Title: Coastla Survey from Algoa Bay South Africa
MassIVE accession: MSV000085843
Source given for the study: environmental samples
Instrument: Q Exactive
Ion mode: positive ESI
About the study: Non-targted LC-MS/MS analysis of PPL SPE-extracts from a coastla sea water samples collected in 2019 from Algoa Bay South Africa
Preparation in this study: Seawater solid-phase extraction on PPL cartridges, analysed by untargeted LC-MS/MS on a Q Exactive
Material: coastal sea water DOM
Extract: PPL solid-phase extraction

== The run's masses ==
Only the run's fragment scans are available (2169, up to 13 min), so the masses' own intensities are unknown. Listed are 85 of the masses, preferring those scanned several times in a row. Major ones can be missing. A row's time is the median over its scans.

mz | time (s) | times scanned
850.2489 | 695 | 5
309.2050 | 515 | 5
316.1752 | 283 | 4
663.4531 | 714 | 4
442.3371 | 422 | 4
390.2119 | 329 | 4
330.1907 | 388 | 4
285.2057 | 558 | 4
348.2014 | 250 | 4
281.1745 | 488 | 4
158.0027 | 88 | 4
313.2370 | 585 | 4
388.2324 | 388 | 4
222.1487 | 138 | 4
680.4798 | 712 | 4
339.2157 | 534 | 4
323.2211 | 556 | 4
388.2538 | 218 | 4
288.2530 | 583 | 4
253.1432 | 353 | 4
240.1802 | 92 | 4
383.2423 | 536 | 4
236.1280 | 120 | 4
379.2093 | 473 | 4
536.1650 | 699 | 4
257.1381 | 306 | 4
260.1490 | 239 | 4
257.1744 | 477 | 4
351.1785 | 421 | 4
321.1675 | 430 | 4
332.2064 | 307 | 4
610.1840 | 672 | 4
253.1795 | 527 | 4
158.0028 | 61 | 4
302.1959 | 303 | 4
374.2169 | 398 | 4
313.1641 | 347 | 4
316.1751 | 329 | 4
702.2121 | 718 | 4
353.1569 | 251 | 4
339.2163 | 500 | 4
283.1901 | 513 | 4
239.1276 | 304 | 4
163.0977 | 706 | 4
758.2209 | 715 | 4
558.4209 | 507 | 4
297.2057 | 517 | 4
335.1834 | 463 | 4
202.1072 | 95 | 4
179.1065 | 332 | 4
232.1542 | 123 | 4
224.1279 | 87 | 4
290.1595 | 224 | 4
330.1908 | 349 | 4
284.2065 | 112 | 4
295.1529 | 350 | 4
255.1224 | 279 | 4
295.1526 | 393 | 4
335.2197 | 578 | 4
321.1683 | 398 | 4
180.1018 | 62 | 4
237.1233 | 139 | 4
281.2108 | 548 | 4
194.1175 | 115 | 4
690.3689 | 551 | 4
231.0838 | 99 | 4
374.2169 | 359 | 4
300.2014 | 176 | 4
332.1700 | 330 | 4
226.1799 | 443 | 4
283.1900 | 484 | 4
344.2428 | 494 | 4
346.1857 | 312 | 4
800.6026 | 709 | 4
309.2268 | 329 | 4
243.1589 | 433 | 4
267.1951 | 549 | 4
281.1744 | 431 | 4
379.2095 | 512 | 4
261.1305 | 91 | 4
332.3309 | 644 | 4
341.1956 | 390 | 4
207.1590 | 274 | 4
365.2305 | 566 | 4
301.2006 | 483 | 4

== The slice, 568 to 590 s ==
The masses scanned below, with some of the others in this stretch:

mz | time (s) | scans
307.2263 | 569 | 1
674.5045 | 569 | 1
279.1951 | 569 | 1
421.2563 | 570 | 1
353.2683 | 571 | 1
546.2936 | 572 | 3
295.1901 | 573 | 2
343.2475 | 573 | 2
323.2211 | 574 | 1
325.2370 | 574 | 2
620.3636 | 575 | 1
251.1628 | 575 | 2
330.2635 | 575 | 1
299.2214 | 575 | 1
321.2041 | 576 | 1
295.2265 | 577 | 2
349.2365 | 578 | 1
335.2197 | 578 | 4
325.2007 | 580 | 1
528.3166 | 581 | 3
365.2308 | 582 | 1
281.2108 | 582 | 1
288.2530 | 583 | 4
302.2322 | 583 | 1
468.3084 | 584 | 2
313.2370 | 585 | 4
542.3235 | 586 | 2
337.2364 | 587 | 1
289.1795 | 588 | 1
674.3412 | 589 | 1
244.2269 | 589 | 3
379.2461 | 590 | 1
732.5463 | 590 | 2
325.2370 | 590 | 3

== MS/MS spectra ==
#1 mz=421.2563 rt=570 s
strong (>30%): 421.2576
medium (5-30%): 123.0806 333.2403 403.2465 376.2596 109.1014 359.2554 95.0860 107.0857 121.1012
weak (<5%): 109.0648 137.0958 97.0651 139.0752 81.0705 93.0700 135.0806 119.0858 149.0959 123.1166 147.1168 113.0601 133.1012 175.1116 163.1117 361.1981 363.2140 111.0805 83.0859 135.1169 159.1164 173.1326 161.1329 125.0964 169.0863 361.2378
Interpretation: Tentative composition C22H38NaO6+. Another ion of the same compound would help confirm this. Confidence 0.83.
Peaks:
81.0705 = C6H9+
83.0859 = C6H11+
93.0700 = C7H9+
95.0860 = C7H11+
97.0651 = C6H9O+
107.0857 = C8H11+
109.0648 = C7H9O+
109.1014 = C8H13+
111.0805 = C7H11O+
113.0601 = C6H9O2+
119.0858 = C9H11+
123.1166 = C9H15+
125.0964 = C8H13O+
133.1012 = C10H13+
135.0806 = C9H11O+
135.1169 = C10H15+
139.0752 = C8H11O2+
147.1168 = C11H15+
149.0959 = C10H13O+
159.1164 = C12H15+
161.1329 = C12H17+
163.1117 = C11H15O+
169.0863 = C9H13O3+
173.1326 = C13H17+
175.1116 = C12H15O+
333.2403 = C19H34NaO3+
359.2554 = C21H36NaO3+
361.1981 = C19H30NaO5+
361.2378 = C22H33O4+
363.2140 = C19H32NaO5+
403.2465 = C22H36NaO5+
421.2576 = precursor

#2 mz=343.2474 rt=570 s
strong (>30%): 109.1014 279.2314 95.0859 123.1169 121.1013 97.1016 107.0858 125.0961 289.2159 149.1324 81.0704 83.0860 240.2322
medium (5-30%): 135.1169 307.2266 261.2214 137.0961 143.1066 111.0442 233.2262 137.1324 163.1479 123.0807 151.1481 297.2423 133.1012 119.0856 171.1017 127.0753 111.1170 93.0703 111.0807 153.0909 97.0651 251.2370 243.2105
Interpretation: Likely formula C19H34O5 ([M+H]+, ion C19H35O5+). Confidence 0.88.
Peaks:
81.0704 = C6H9+
83.0860 = C6H11+
93.0703 = C7H9+
95.0859 = C7H11+
97.0651 = C6H9O+
97.1016 = C7H13+
107.0858 = C8H11+
109.1014 = C8H13+
111.0442 = C6H7O2+
111.0807 = C7H11O+
111.1170 = C8H15+
119.0856 = C9H11+
123.1169 = C9H15+
125.0961 = C8H13O+
127.0753 = C7H11O2+
133.1012 = C10H13+
135.1169 = C10H15+
137.1324 = C10H17+
143.1066 = C8H15O2+
149.1324 = C11H17+
151.1481 = C11H19+
153.0909 = C9H13O2+
163.1479 = C12H19+
171.1017 = C9H15O3+
233.2262 = C17H29+
243.2105 = C18H27+
251.2370 = C17H31O+
261.2214 = C18H29O+
279.2314 = C18H31O2+
289.2159 = C19H29O2+
297.2423 = C18H33O3+
307.2266 = C19H31O3+
Structure candidates for C19H34O5 [M+H]+, most likely first:
2,2,14,14-tetramethyl-8-oxopentadecanedioic acid, CC(C)(CCCCCC(=O)CCCCCC(C)(C)C(=O)O)C(=O)O: 28%
none of these: 72%

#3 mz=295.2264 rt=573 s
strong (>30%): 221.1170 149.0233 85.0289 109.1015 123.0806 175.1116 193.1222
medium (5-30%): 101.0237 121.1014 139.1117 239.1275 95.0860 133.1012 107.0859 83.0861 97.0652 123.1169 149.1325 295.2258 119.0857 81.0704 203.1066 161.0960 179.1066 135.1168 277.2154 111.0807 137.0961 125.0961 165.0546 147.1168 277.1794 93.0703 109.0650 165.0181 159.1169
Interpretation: Composition C18H31O3+; not identified further. Confidence 1.00.
Peaks:
81.0704 = C6H9+
83.0861 = C6H11+
85.0289 = C4H5O2+
93.0703 = C7H9+
95.0860 = C7H11+
97.0652 = C6H9O+
101.0237 = C4H5O3+
107.0859 = C8H11+
109.0650 = C7H9O+
109.1015 = C8H13+
111.0807 = C7H11O+
119.0857 = C9H11+
123.1169 = C9H15+
125.0961 = C8H13O+
133.1012 = C10H13+
135.1168 = C10H15+
139.1117 = C9H15O+
147.1168 = C11H15+
149.1325 = C11H17+
159.1169 = C12H15+
161.0960 = C11H13O+
179.1066 = C11H15O2+
193.1222 = C12H17O2+
295.2258 = precursor

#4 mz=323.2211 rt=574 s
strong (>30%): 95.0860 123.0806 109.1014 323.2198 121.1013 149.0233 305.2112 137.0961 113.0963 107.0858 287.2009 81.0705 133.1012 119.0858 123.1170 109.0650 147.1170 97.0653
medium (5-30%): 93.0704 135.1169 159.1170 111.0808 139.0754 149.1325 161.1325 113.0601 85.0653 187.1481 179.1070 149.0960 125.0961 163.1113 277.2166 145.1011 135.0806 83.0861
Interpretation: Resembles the [M+H]+ spectrum of 6-Oxocativic acid (CC1=CC(=O)C2C(C)(C)CCCC2(C)C1CCC(C)CC(=O)O, m/z 321.2424); the precursor differs by +O -CH2. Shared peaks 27, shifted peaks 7. Formula C19H30O4, [M+H]+. The scaffold is a hypothesis.
Peaks:
81.0705 = C6H9+
83.0861 = C6H11+
85.0653 = C5H9O+
93.0704 = C7H9+
95.0860 = C7H11+
97.0653 = C6H9O+
107.0858 = C8H11+
109.0650 = C7H9O+
109.1014 = C8H13+
111.0808 = C7H11O+
113.0963 = C7H13O+
119.0858 = C9H11+
123.1170 = C9H15+
125.0961 = C8H13O+
133.1012 = C10H13+
135.0806 = C9H11O+
135.1169 = C10H15+
139.0754 = C8H11O2+
145.1011 = C11H13+
147.1170 = C11H15+
149.0960 = C10H13O+
149.1325 = C11H17+
159.1170 = C12H15+
161.1325 = C12H17+
163.1113 = C11H15O+
179.1070 = C11H15O2+
187.1481 = C14H19+
277.2166 = C18H29O2+
287.2009 = C19H27O2+
305.2112 = C19H29O3+
323.2198 = precursor

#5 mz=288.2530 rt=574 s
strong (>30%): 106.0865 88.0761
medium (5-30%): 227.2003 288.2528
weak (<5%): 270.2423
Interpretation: Lauryl diethanolamide, CCCCCCCCCCCC(=O)N(CCO)CCO or a close isomer (C16H33NO3, [M+H]+). Confidence 0.99. Class: Fatty Acyls.
Peaks:
88.0761 = C4H10NO+
106.0865 = C4H12NO2+
227.2003 = C14H27O2+
270.2423 = C16H32NO2+
288.2528 = precursor
Structure candidates for C16H33NO3 [M+H]+, most likely first:
Lauryl diethanolamide, CCCCCCCCCCCC(=O)N(CCO)CCO: 16%
none of these: 84%

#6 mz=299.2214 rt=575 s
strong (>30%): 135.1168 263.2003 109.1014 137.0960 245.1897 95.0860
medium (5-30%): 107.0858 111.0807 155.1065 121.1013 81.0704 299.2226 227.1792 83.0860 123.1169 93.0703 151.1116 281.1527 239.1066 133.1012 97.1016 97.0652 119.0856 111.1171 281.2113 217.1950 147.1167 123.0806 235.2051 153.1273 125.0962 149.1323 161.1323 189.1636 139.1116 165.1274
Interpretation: Composition C17H31O4+; not identified further. Confidence 1.00.
Peaks:
81.0704 = C6H9+
83.0860 = C6H11+
93.0703 = C7H9+
95.0860 = C7H11+
97.0652 = C6H9O+
97.1016 = C7H13+
107.0858 = C8H11+
109.1014 = C8H13+
111.0807 = C7H11O+
111.1171 = C8H15+
119.0856 = C9H11+
123.1169 = C9H15+
125.0962 = C8H13O+
133.1012 = C10H13+
135.1168 = C10H15+
139.1116 = C9H15O+
147.1167 = C11H15+
149.1323 = C11H17+
151.1116 = C10H15O+
153.1273 = C10H17O+
155.1065 = C9H15O2+
161.1323 = C12H17+
165.1274 = C11H17O+
189.1636 = C14H21+
217.1950 = C16H25+
227.1792 = C17H23+
235.2051 = C16H27O+
245.1897 = C17H25O+
263.2003 = C17H27O2+
281.2113 = C17H29O3+
299.2226 = precursor

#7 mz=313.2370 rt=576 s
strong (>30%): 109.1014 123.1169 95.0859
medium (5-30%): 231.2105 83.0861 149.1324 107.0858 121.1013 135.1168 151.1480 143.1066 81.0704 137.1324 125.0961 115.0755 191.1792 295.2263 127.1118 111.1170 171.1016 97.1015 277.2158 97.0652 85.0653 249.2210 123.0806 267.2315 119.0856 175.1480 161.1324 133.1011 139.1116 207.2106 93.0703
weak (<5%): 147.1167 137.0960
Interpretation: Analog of Nephrosteranic acid (CCCCCCCCCCCC1OC(=O)C(C)C1C(=O)O); mass difference +14.0157, +CH2. 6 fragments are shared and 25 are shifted. Likely C18H32O4, observed as [M+H]+. Treat the relationship as a lead only.
Peaks:
81.0704 = C6H9+
83.0861 = C6H11+
93.0703 = C7H9+
95.0859 = C7H11+
97.0652 = C6H9O+
97.1015 = C7H13+
107.0858 = C8H11+
109.1014 = C8H13+
111.1170 = C8H15+
119.0856 = C9H11+
123.1169 = C9H15+
125.0961 = C8H13O+
133.1011 = C10H13+
135.1168 = C10H15+
137.1324 = C10H17+
147.1167 = C11H15+
149.1324 = C11H17+
151.1480 = C11H19+
161.1324 = C12H17+
191.1792 = C14H23+
207.2106 = C15H27+
231.2105 = C17H27+
249.2210 = C17H29O+
277.2158 = C18H29O2+

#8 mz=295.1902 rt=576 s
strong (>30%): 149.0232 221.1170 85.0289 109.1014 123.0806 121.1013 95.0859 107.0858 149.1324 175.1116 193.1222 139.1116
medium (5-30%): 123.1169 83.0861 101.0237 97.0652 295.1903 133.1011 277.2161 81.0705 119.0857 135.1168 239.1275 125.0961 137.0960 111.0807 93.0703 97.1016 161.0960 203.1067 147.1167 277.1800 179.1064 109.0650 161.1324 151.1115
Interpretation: Composition C17H27O4+; not identified further. Confidence 0.99.
Peaks:
81.0705 = C6H9+
83.0861 = C6H11+
85.0289 = C4H5O2+
93.0703 = C7H9+
95.0859 = C7H11+
97.0652 = C6H9O+
97.1016 = C7H13+
101.0237 = C4H5O3+
107.0858 = C8H11+
109.0650 = C7H9O+
109.1014 = C8H13+
111.0807 = C7H11O+
119.0857 = C9H11+
123.1169 = C9H15+
125.0961 = C8H13O+
133.1011 = C10H13+
135.1168 = C10H15+
139.1116 = C9H15O+
147.1167 = C11H15+
149.0232 = C8H5O3+
149.1324 = C11H17+
151.1115 = C10H15O+
161.0960 = C11H13O+
161.1324 = C12H17+
175.1116 = C12H15O+
179.1064 = C11H15O2+
193.1222 = C12H17O2+
221.1170 = C13H17O3+
239.1275 = C13H19O4+
277.1800 = C17H25O3+
295.1903 = precursor

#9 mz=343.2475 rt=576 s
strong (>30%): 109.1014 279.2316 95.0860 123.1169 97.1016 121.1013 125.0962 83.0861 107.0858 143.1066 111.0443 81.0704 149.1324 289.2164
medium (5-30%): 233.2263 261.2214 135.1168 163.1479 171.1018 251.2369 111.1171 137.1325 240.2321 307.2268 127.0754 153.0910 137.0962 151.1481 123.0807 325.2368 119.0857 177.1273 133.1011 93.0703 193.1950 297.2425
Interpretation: Likely formula C19H34O5 ([M+H]+, ion C19H35O5+). Confidence 0.87.
Peaks:
81.0704 = C6H9+
83.0861 = C6H11+
93.0703 = C7H9+
95.0860 = C7H11+
97.1016 = C7H13+
107.0858 = C8H11+
109.1014 = C8H13+
111.0443 = C6H7O2+
111.1171 = C8H15+
119.0857 = C9H11+
123.1169 = C9H15+
125.0962 = C8H13O+
127.0754 = C7H11O2+
133.1011 = C10H13+
135.1168 = C10H15+
137.1325 = C10H17+
143.1066 = C8H15O2+
149.1324 = C11H17+
151.1481 = C11H19+
153.0910 = C9H13O2+
163.1479 = C12H19+
171.1018 = C9H15O3+
177.1273 = C12H17O+
193.1950 = C14H25+
233.2263 = C17H29+
251.2369 = C17H31O+
261.2214 = C18H29O+
279.2316 = C18H31O2+
289.2164 = C19H29O2+
297.2425 = C18H33O3+
307.2268 = C19H31O3+
Structure candidates for C19H34O5 [M+H]+, most likely first:
2,2,14,14-tetramethyl-8-oxopentadecanedioic acid, CC(C)(CCCCCC(=O)CCCCCC(C)(C)C(=O)O)C(=O)O: 14%
none of these: 86%

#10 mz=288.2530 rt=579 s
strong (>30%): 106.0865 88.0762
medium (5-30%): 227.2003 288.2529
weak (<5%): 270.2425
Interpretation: Lauryl diethanolamide, CCCCCCCCCCCC(=O)N(CCO)CCO or a close isomer (C16H33NO3, [M+H]+). Confidence 0.99. Class: Fatty Acyls.
Peaks:
88.0762 = C4H10NO+
106.0865 = C4H12NO2+
227.2003 = C14H27O2+
288.2529 = precursor
Structure candidates for C16H33NO3 [M+H]+, most likely first:
Lauryl diethanolamide, CCCCCCCCCCCC(=O)N(CCO)CCO: 16%
none of these: 84%

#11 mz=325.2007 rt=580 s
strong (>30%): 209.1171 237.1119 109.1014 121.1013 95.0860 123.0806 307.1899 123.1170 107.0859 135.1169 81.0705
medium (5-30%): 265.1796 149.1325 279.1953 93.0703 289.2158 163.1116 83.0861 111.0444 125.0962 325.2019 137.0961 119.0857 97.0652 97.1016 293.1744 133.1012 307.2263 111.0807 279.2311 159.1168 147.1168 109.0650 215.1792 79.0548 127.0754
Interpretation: Tentative composition C18H29O5+. Confidence 0.79.
Peaks:
79.0548 = C6H7+
81.0705 = C6H9+
83.0861 = C6H11+
93.0703 = C7H9+
95.0860 = C7H11+
97.0652 = C6H9O+
97.1016 = C7H13+
107.0859 = C8H11+
109.0650 = C7H9O+
109.1014 = C8H13+
111.0444 = C6H7O2+
111.0807 = C7H11O+
119.0857 = C9H11+
123.1170 = C9H15+
125.0962 = C8H13O+
127.0754 = C7H11O2+
133.1012 = C10H13+
135.1169 = C10H15+
147.1168 = C11H15+
149.1325 = C11H17+
159.1168 = C12H15+
163.1116 = C11H15O+
209.1171 = C12H17O3+
215.1792 = C16H23+
237.1119 = C13H17O4+
265.1796 = C16H25O3+
279.1953 = C17H27O3+
293.1744 = C17H25O4+
325.2019 = precursor

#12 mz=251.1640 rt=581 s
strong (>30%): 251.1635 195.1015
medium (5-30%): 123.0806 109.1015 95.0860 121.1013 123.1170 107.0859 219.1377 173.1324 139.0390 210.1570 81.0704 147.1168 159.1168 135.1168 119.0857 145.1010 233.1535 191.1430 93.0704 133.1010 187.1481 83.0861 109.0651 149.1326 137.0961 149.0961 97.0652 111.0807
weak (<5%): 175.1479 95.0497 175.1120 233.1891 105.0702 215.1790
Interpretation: Level 3: related to the [M+H]+ ion of alpha-Cyperone, C=C(C)C1C=C2C(C)C(=O)CCC2(C)CC1, with +O2 (+31.9898 Da). (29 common, 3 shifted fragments) Formula C15H22O3, [M+H]+. Likely change: two more oxygens. The link is tentative.
Peaks:
81.0704 = C6H9+
93.0704 = C7H9+
95.0860 = C7H11+
97.0652 = C6H9O+
105.0702 = C8H9+
107.0859 = C8H11+
109.0651 = C7H9O+
109.1015 = C8H13+
111.0807 = C7H11O+
119.0857 = C9H11+
123.1170 = C9H15+
133.1010 = C10H13+
135.1168 = C10H15+
145.1010 = C11H13+
147.1168 = C11H15+
149.0961 = C10H13O+
149.1326 = C11H17+
159.1168 = C12H15+
173.1324 = C13H17+
175.1479 = C13H19+
191.1430 = C13H19O+
195.1015 = C11H15O3+
233.1535 = C15H21O2+
251.1635 = precursor

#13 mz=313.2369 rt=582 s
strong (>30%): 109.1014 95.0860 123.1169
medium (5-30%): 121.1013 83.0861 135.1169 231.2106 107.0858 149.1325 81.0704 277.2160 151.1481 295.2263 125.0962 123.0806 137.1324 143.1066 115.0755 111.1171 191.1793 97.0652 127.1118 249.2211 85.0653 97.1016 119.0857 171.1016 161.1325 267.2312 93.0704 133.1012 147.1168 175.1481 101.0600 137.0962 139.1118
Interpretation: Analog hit: Nephrosteranic acid | CCCCCCCCCCCC1OC(=O)C(C)C1C(=O)O | [M+H]+ | delta +14.0157 | +CH2. (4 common, 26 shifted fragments) Formula C18H32O4, [M+H]+. Treat the relationship as a lead only.
Peaks:
81.0704 = C6H9+
83.0861 = C6H11+
93.0704 = C7H9+
95.0860 = C7H11+
97.0652 = C6H9O+
97.1016 = C7H13+
107.0858 = C8H11+
109.1014 = C8H13+
111.1171 = C8H15+
119.0857 = C9H11+
123.1169 = C9H15+
125.0962 = C8H13O+
133.1012 = C10H13+
135.1169 = C10H15+
137.1324 = C10H17+
147.1168 = C11H15+
149.1325 = C11H17+
151.1481 = C11H19+
161.1325 = C12H17+
191.1793 = C14H23+
231.2106 = C17H27+
249.2211 = C17H29O+
277.2160 = C18H29O2+
295.2263 = C18H31O3+

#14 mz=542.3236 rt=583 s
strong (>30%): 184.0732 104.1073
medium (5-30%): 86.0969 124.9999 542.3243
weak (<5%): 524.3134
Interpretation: [M+H]+ of LPC 20:5, C28H48NO7P (rule-based lipid annotation).
Peaks:
86.0969 = C5H12N+
104.1073 = C5H14NO+
124.9999 = C2H6O4P+
184.0732 = C5H15NO4P+
524.3134 = C28H47NO6P+
542.3243 = precursor

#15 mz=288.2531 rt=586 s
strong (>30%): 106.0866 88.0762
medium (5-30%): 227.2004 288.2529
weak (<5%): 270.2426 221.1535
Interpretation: Lauryl diethanolamide, CCCCCCCCCCCC(=O)N(CCO)CCO or a close isomer (C16H33NO3, [M+H]+). Confidence 0.99. Class: Fatty Acyls.
Peaks:
88.0762 = C4H10NO+
106.0866 = C4H12NO2+
227.2004 = C14H27O2+
270.2426 = C16H32NO2+
288.2529 = precursor
Structure candidates for C16H33NO3 [M+H]+, most likely first:
Lauryl diethanolamide, CCCCCCCCCCCC(=O)N(CCO)CCO: 16%
none of these: 84%

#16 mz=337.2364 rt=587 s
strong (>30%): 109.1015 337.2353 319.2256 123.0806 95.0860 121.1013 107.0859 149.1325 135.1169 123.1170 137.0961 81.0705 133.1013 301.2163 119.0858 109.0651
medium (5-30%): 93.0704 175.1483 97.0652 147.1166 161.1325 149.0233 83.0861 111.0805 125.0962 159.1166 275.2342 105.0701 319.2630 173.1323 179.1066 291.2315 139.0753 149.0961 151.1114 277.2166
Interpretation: Neutral losses: H2O to 319.2256, 2 H2O to 301.2163, CH2O2 to 291.2315, C2H4O2 to 277.2166. Small ions: 173.1323 C13H17+, 161.1325 C12H17+, 159.1166 C12H15+, 149.1325 C11H17+, 149.0961 C10H13O+, 147.1166 C11H15+, 135.1169 C10H15+, 133.1013 C10H13+, 125.0962 C8H13O+, 123.1170 C9H15+, 119.0858 C9H11+, 111.0805 C7H11O+, 109.1015 C8H13+, 109.0651 C7H9O+, 107.0859 C8H11+, 105.0701 C8H9+, 97.0652 C6H9O+, 95.0860 C7H11+, 93.0704 C7H9+, 83.0861 C6H11+, 81.0705 C6H9+.

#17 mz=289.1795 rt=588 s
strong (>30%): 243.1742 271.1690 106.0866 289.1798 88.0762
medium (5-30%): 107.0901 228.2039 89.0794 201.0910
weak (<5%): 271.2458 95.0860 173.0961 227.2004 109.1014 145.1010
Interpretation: Tentative composition C18H25O3+. May be an in-source fragment. Confidence 0.89.
Peaks:
95.0860 = C7H11+
201.0910 = C13H13O2+
243.1742 = C17H23O+
271.1690 = C18H23O2+
289.1798 = precursor

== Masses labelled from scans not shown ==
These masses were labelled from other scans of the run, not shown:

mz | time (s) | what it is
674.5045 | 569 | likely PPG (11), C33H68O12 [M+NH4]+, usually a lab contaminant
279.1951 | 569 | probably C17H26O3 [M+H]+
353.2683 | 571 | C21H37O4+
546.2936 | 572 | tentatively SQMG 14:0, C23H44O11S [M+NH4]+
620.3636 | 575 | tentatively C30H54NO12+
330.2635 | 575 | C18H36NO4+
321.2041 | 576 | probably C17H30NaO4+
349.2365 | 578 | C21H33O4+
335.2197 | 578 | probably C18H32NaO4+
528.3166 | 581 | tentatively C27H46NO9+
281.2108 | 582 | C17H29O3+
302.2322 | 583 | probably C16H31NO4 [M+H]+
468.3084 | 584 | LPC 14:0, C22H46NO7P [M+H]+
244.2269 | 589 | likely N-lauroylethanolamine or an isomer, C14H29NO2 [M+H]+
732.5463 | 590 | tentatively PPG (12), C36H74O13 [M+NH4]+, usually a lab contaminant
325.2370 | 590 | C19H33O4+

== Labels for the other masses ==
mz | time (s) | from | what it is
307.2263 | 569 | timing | probably [M+H-2H2O]+ of the molecule that gives 343.2475 (C19H34O5)
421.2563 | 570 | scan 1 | tentatively C22H38NaO6+
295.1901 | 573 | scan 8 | C17H27O4+
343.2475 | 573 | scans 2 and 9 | probably C19H34O5 [M+H]+
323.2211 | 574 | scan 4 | probably C19H30O4 [M+H]+
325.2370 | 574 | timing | probably [M+H-H2O]+ of the molecule that gives 343.2475 (C19H34O5)
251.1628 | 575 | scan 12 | probably C15H22O3 [M+H]+
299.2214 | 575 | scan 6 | C17H31O4+
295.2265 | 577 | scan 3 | C18H31O3+
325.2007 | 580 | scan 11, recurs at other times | tentatively C18H29O5+ (perhaps background, or a peak's tail)
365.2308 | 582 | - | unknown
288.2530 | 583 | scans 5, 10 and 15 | Lauryl diethanolamide or an isomer, C16H33NO3 [M+H]+, usually a lab contaminant
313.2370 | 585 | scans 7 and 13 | probably C18H32O4 [M+H]+
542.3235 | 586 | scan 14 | LPC 20:5, C28H48NO7P [M+H]+
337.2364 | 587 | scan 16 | unknown
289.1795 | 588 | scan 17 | tentatively C18H25O3+
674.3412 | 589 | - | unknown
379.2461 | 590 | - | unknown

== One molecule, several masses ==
- At 573 s, 3 masses probably come from one molecule, C19H34O5: 343.2475 [M+H]+, 325.2370 [M+H-H2O]+ and 307.2263 [M+H-2H2O]+.